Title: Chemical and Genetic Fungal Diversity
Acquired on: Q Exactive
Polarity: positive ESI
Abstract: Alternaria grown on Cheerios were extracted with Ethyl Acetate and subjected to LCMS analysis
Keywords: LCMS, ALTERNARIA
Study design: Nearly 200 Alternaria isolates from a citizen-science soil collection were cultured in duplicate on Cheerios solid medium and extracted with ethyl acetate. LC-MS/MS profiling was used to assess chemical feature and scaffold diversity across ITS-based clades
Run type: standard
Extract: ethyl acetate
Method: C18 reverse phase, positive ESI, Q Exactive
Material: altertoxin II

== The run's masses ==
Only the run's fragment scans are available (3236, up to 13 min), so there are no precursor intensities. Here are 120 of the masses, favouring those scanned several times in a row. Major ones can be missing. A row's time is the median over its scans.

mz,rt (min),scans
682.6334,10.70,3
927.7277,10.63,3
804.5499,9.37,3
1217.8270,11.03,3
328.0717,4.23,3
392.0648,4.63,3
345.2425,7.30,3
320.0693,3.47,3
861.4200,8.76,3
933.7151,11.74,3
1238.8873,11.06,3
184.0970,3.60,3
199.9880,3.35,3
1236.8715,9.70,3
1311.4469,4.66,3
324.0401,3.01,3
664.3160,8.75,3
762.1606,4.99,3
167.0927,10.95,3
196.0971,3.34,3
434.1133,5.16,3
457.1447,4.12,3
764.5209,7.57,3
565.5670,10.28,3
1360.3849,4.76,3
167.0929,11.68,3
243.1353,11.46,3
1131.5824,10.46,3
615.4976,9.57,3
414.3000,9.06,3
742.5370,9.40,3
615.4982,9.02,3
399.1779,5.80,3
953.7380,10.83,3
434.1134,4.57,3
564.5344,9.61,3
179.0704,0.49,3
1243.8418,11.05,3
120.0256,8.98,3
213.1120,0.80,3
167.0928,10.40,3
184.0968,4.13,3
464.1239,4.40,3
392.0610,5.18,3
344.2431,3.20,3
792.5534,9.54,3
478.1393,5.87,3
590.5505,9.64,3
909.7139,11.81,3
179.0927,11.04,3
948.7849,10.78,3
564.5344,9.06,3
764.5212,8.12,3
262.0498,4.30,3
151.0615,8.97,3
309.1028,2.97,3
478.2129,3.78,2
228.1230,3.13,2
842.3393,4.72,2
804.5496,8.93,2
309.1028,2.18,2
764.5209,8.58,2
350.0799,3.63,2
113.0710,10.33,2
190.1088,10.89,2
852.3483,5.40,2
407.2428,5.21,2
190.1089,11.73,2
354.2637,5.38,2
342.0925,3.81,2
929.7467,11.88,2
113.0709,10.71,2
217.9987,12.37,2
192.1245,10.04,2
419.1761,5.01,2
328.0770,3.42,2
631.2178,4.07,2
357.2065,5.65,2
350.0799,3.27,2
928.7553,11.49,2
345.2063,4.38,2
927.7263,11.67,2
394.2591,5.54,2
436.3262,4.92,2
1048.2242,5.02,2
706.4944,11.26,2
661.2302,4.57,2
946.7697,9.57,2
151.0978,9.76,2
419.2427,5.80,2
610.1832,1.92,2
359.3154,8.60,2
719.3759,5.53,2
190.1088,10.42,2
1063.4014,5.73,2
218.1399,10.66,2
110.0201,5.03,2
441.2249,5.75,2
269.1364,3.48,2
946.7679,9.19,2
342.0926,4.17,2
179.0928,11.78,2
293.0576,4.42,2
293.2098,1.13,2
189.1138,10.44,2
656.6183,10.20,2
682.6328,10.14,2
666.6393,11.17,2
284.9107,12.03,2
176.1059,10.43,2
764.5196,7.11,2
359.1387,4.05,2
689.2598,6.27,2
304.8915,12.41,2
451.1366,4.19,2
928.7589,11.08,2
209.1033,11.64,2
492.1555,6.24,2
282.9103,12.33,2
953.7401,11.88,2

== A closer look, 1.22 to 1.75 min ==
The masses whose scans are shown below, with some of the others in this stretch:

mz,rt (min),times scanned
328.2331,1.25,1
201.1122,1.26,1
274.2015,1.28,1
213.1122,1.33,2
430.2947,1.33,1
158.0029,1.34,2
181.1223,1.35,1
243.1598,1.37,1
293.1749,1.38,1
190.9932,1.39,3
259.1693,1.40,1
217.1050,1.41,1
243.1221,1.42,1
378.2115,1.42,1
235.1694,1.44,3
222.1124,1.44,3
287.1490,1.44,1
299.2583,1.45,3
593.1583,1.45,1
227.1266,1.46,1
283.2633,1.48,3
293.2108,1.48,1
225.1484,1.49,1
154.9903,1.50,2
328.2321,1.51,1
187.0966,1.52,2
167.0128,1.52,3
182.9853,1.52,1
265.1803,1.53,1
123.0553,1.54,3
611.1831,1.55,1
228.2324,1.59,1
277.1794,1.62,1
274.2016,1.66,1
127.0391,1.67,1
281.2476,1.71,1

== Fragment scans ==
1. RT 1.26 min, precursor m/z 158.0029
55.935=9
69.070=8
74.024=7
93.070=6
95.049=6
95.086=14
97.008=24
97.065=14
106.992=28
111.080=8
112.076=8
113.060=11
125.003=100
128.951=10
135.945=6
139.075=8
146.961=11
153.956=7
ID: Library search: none. Formula: undetermined.

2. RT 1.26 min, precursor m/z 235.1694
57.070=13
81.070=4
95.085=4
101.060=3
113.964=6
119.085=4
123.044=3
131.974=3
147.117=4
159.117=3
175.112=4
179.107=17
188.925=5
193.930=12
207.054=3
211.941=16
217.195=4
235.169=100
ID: Likely formula C15H22O2 ([M+H]+, ion C15H23O2+). Confidence 0.91.
Assigned peaks:
- 235.169 C15H23O2+ precursor
- 179.107 C11H15O2+
- 175.112 C12H15O+
- 159.117 C12H15+
- 147.117 C11H15+
- 123.044 C7H7O2+
- 119.085 C9H11+
- 101.060 C5H9O2+
- 95.085 C7H11+
- 81.070 C6H9+
- 57.070 C4H9+

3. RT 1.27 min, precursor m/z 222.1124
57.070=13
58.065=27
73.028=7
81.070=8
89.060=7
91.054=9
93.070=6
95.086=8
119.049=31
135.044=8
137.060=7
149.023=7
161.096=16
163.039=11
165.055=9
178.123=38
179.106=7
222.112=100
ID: The ion is C12H16NO3+. Confidence 0.99.
Assigned peaks:
- 222.112 C12H16NO3+ precursor
- 179.106 C11H15O2+
- 178.123 C11H16NO+
- 165.055 C9H9O3+
- 163.039 C9H7O3+
- 161.096 C11H13O+
- 149.023 C8H5O3+
- 137.060 C8H9O2+
- 135.044 C8H7O2+
- 119.049 C8H7O+
- 95.086 C7H11+
- 93.070 C7H9+
- 91.054 C7H7+
- 81.070 C6H9+
- 73.028 C3H5O2+
- 58.065 C3H8N+
- 57.070 C4H9+

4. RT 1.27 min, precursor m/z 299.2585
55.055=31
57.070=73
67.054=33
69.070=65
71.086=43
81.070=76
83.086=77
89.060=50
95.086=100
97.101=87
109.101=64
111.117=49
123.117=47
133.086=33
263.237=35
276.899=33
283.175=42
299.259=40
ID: The ion is C18H35O3+. Confidence 1.00.
Assigned peaks:
- 299.259 C18H35O3+ precursor
- 263.237 C18H31O+
- 123.117 C9H15+
- 111.117 C8H15+
- 109.101 C8H13+
- 97.101 C7H13+
- 95.086 C7H11+
- 83.086 C6H11+
- 81.070 C6H9+
- 71.086 C5H11+
- 69.070 C5H9+
- 67.054 C5H7+
- 57.070 C4H9+
- 55.055 C4H7+

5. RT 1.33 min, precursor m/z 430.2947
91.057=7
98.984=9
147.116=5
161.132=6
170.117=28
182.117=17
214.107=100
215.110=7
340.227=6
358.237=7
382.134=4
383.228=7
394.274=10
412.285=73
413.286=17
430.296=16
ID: Level 3: C26H39NO4 | [M+H]+ | CCC(C)c1c(O)c(C(=O)C2C3C(C)CC(C)CC3C=CC2C2(C)OC2C)c(O)n1C or isomer.
Assigned peaks:
- 430.296 C26H40NO4+ precursor
- 412.285 C26H38NO3+
- 394.274 C26H36NO2+
- 358.237 C22H32NO3+
- 340.227 C22H30NO2+
- 214.107 C10H16NO4+
- 182.117 C10H16NO2+
- 170.117 C9H16NO2+
- 161.132 C12H17+
- 147.116 C11H15+

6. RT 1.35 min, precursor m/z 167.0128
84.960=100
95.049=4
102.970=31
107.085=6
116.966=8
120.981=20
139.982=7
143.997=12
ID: Reads as inorganic or metal-containing ion. Confidence 0.80.

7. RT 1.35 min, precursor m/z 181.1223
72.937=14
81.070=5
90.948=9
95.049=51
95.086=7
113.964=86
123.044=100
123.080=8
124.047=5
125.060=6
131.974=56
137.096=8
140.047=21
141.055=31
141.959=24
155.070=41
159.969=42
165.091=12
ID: Tentative composition C11H17O2+. Much of the strong signal is not assigned to this ion.

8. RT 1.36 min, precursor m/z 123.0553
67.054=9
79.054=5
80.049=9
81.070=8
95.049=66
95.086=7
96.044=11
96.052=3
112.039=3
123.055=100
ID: The ion is C6H7N2O+.

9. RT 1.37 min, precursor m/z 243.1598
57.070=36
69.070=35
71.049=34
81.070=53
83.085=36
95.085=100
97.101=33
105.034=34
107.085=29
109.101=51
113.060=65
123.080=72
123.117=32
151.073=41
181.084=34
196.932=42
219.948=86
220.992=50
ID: Likely formula C13H22O4 ([M+H]+, ion C13H23O4+). Confidence 0.82.
Assigned peaks:
- 123.117 C9H15+
- 123.080 C8H11O+
- 113.060 C6H9O2+
- 109.101 C8H13+
- 107.085 C8H11+
- 105.034 C7H5O+
- 97.101 C7H13+
- 95.085 C7H11+
- 83.085 C6H11+
- 81.070 C6H9+
- 71.049 C4H7O+
- 69.070 C5H9+
- 57.070 C4H9+

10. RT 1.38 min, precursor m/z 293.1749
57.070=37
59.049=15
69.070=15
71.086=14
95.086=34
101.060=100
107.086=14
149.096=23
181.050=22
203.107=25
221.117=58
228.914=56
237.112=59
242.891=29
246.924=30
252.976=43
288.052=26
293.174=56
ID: Likely formula C17H24O4 ([M+H]+, ion C17H25O4+). Confidence 0.79.
Assigned peaks:
- 293.174 C17H25O4+ precursor
- 237.112 C13H17O4+
- 221.117 C13H17O3+
- 203.107 C13H15O2+
- 181.050 C9H9O4+
- 149.096 C10H13O+
- 107.086 C8H11+
- 101.060 C5H9O2+
- 95.086 C7H11+
- 71.086 C5H11+
- 69.070 C5H9+
- 59.049 C3H7O+
- 57.070 C4H9+

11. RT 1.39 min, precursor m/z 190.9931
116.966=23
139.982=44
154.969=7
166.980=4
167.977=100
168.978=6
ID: Reads as inorganic or metal-containing ion. Confidence 0.80.

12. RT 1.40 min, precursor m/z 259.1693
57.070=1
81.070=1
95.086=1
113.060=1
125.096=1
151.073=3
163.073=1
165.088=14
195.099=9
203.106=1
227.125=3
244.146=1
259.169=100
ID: Tentative composition C17H23O2+. This spectrum alone may not be enough to confirm it.

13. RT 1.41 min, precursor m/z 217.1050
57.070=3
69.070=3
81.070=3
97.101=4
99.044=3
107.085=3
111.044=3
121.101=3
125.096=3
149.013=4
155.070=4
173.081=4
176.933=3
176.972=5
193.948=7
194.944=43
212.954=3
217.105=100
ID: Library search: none. Formula: undetermined. Low-mass fragments fit 173.081 C8H13O4+, 155.070 C8H11O3+, 125.096 C8H13O+, 111.044 C6H7O2+, 107.085 C8H11+, 81.070 C6H9+, 57.070 C4H9+.

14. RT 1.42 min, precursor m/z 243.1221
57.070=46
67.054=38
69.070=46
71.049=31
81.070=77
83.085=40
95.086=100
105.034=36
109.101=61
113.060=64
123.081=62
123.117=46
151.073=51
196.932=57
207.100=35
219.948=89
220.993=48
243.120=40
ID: Likely formula C12H18O5 ([M+H]+, ion C12H19O5+). Confidence 0.81.
Assigned peaks:
- 243.120 C12H19O5+ precursor
- 123.117 C9H15+
- 123.081 C8H11O+
- 113.060 C6H9O2+
- 109.101 C8H13+
- 105.034 C7H5O+
- 95.086 C7H11+
- 83.085 C6H11+
- 81.070 C6H9+
- 71.049 C4H7O+
- 69.070 C5H9+
- 67.054 C5H7+
- 57.070 C4H9+

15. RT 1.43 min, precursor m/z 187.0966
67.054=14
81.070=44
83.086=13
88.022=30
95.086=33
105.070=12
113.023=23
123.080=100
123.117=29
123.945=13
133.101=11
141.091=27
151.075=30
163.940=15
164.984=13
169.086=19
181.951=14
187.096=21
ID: The ion is C9H15O4+. Confidence 1.00.
Assigned peaks:
- 187.096 C9H15O4+ precursor
- 169.086 C9H13O3+
- 151.075 C9H11O2+
- 141.091 C8H13O2+
- 123.080 C8H11O+
- 113.023 C5H5O3+
- 105.070 C8H9+
- 95.086 C7H11+
- 83.086 C6H11+
- 81.070 C6H9+
- 67.054 C5H7+

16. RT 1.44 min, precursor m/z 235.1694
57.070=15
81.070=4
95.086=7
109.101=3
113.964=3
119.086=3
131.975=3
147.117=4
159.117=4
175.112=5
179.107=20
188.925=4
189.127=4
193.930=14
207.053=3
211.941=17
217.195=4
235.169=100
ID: Likely formula C15H22O2 ([M+H]+, ion C15H23O2+). Confidence 0.91.
Assigned peaks:
- 235.169 C15H23O2+ precursor
- 189.127 C13H17O+
- 179.107 C11H15O2+
- 175.112 C12H15O+
- 159.117 C12H15+
- 147.117 C11H15+
- 119.086 C9H11+
- 109.101 C8H13+
- 95.086 C7H11+
- 81.070 C6H9+
- 57.070 C4H9+

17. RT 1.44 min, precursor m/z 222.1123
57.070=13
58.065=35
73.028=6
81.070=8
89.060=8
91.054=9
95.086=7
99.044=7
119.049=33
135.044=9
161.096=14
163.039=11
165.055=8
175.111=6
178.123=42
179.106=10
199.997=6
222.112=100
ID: The ion is C12H16NO3+. Confidence 0.99.
Assigned peaks:
- 222.112 C12H16NO3+ precursor
- 179.106 C11H15O2+
- 178.123 C11H16NO+
- 165.055 C9H9O3+
- 163.039 C9H7O3+
- 161.096 C11H13O+
- 135.044 C8H7O2+
- 119.049 C8H7O+
- 99.044 C5H7O2+
- 95.086 C7H11+
- 91.054 C7H7+
- 81.070 C6H9+
- 73.028 C3H5O2+
- 58.065 C3H8N+
- 57.070 C4H9+

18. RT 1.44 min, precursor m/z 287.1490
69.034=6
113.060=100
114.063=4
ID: Tentatively C=C(C)C(=O)OCCOCCOCCOC(=O)C(=C)C or a related isomer (C14H22O6, [M+H]+). Confidence 0.52.
Chance of each structure for C14H22O6 [M+H]+:
- 0.40 C=C(C)C(=O)OCCOCCOCCOC(=O)C(=C)C
- 0.60 other
Assigned peaks:
- 113.060 C6H9O2+
- 69.034 C4H5O+

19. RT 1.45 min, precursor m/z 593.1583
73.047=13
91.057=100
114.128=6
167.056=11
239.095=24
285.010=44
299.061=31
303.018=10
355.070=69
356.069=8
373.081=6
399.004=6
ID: Reads as siloxane background ion. Confidence 0.95.

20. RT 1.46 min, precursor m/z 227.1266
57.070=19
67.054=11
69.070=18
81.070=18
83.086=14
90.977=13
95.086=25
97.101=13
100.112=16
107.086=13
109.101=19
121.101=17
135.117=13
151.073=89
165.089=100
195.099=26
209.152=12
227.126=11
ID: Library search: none. Formula: undetermined. Precursor loses C5H8O4 to 95.086. Low-mass fragments fit 135.117 C10H15+, 121.101 C9H13+, 109.101 C8H13+, 107.086 C8H11+, 97.101 C7H13+, 95.086 C7H11+, 83.086 C6H11+, 81.070 C6H9+, 69.070 C5H9+, 67.054 C5H7+, 57.070 C4H9+.

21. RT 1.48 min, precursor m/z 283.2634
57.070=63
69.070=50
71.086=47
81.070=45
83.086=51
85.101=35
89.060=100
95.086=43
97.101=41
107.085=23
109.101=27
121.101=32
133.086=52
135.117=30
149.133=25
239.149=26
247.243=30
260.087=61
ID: The ion is C18H35O2+. Confidence 1.00.
Assigned peaks:
- 247.243 C18H31+
- 149.133 C11H17+
- 135.117 C10H15+
- 121.101 C9H13+
- 109.101 C8H13+
- 107.085 C8H11+
- 97.101 C7H13+
- 95.086 C7H11+
- 85.101 C6H13+
- 83.086 C6H11+
- 81.070 C6H9+
- 71.086 C5H11+
- 69.070 C5H9+
- 57.070 C4H9+

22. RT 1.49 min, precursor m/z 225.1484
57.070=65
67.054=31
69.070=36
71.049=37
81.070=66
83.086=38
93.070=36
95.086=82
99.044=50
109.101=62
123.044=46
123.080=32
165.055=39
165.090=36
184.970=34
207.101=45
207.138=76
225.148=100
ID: Likely formula C13H20O3 ([M+H]+, ion C13H21O3+). Confidence 0.81.
Assigned peaks:
- 225.148 C13H21O3+ precursor
- 207.138 C13H19O2+
- 165.090 C10H13O2+
- 123.080 C8H11O+
- 123.044 C7H7O2+
- 109.101 C8H13+
- 99.044 C5H7O2+
- 95.086 C7H11+
- 93.070 C7H9+
- 83.086 C6H11+
- 81.070 C6H9+
- 71.049 C4H7O+
- 69.070 C5H9+
- 67.054 C5H7+
- 57.070 C4H9+

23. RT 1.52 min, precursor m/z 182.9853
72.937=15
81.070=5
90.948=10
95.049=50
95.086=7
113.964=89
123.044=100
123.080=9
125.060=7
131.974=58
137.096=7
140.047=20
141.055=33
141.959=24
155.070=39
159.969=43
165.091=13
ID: Reads as iron adduct ion (FeC5H7N2O2+). Confidence 0.88.

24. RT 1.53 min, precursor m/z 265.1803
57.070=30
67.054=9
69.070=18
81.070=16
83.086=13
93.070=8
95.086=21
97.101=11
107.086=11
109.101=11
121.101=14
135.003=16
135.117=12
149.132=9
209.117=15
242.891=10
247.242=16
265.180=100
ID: The ion is C16H25O3+. Confidence 0.99.
Assigned peaks:
- 265.180 C16H25O3+ precursor
- 209.117 C12H17O3+
- 149.132 C11H17+
- 135.117 C10H15+
- 121.101 C9H13+
- 109.101 C8H13+
- 107.086 C8H11+
- 97.101 C7H13+
- 95.086 C7H11+
- 93.070 C7H9+
- 83.086 C6H11+
- 81.070 C6H9+
- 69.070 C5H9+
- 67.054 C5H7+
- 57.070 C4H9+

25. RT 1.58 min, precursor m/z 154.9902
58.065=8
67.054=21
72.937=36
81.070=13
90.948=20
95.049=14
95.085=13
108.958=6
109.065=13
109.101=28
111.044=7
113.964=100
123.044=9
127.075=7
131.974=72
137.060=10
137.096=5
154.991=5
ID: Reads as iron adduct ion (FeC4H7N2O+). Confidence 0.95.

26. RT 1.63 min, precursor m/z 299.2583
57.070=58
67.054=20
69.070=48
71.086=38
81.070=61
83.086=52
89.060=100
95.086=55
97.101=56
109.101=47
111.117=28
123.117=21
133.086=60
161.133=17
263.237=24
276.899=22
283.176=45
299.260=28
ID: Likely formula C18H34O3 ([M+H]+, ion C18H35O3+). Confidence 0.78.
Chance of each structure for C18H34O3 [M+H]+:
- 0.06 FA 18:1+1O, CCCCCCCCC1OC1CCCCCCCC(=O)O
- 0.04 10-Oxooctadecanoic acid, CCCCCCCCC(=O)CCCCCCCCC(=O)O
- 0.90 other
Assigned peaks:
- 299.260 C18H35O3+ precursor
- 263.237 C18H31O+
- 161.133 C12H17+
- 123.117 C9H15+
- 111.117 C8H15+
- 109.101 C8H13+
- 97.101 C7H13+
- 95.086 C7H11+
- 83.086 C6H11+
- 81.070 C6H9+
- 71.086 C5H11+
- 69.070 C5H9+
- 67.054 C5H7+
- 57.070 C4H9+

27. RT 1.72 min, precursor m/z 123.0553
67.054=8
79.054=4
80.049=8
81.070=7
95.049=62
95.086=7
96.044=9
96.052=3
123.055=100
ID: The ion is C6H7N2O+.

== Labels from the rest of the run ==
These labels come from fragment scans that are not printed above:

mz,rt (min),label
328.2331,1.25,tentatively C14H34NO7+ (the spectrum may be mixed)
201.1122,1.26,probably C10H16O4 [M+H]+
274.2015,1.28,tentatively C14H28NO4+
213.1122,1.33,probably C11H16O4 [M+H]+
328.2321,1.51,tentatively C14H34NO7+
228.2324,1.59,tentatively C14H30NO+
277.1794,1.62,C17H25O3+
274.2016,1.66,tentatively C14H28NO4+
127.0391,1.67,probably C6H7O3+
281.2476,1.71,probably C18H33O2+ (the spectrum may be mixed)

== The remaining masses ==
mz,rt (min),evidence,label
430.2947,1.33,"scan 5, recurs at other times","tentatively CCC(C)c1c(O)c(C(=O)C2C3C(C)CC(C)CC3C=CC2C2(C)OC2C)c(O)n1C or an isomer, C26H39NO4 [M+H]+ (perhaps background, or a peak's tail)"
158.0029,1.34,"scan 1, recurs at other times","no label (perhaps background, or a peak's tail)"
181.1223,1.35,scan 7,tentatively C11H17O2+ (the spectrum may be mixed)
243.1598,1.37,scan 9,probably C13H22O4 [M+H]+
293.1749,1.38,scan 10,probably C17H24O4 [M+H]+
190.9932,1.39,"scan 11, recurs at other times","probably an inorganic or metal-containing ion (perhaps background, or a peak's tail)"
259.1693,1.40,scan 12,tentatively C17H23O2+
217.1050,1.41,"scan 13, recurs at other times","no label (perhaps background, or a peak's tail)"
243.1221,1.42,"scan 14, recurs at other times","probably C12H18O5 [M+H]+ (perhaps background, or a peak's tail)"
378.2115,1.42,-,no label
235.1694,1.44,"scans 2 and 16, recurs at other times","probably C15H22O2 [M+H]+ (perhaps background, or a peak's tail)"
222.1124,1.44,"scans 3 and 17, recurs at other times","C12H16NO3+ (perhaps background, or a peak's tail)"
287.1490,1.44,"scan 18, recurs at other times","tentatively C=C(C)C(=O)OCCOCCOCCOC(=O)C(=C)C or an isomer, C14H22O6 [M+H]+, usually a lab contaminant (perhaps background, or a peak's tail)"
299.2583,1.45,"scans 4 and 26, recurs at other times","probably C18H34O3 [M+H]+ (perhaps background, or a peak's tail)"
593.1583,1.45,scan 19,probably a siloxane background ion
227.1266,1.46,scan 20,no label
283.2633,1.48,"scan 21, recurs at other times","C18H35O2+ (perhaps background, or a peak's tail)"
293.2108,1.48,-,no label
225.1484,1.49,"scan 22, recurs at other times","probably C13H20O3 [M+H]+ (perhaps background, or a peak's tail)"
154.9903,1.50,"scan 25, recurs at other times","probably an iron adduct ion (perhaps background, or a peak's tail)"
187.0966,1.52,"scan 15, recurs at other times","C9H15O4+ (perhaps background, or a peak's tail)"
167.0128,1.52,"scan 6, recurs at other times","probably an inorganic or metal-containing ion (perhaps background, or a peak's tail)"
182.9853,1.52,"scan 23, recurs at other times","probably an iron adduct ion (perhaps background, or a peak's tail)"
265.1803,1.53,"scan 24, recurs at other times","C16H25O3+ (perhaps background, or a peak's tail)"
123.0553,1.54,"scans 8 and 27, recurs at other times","probably C6H7N2O+ (perhaps background, or a peak's tail)"
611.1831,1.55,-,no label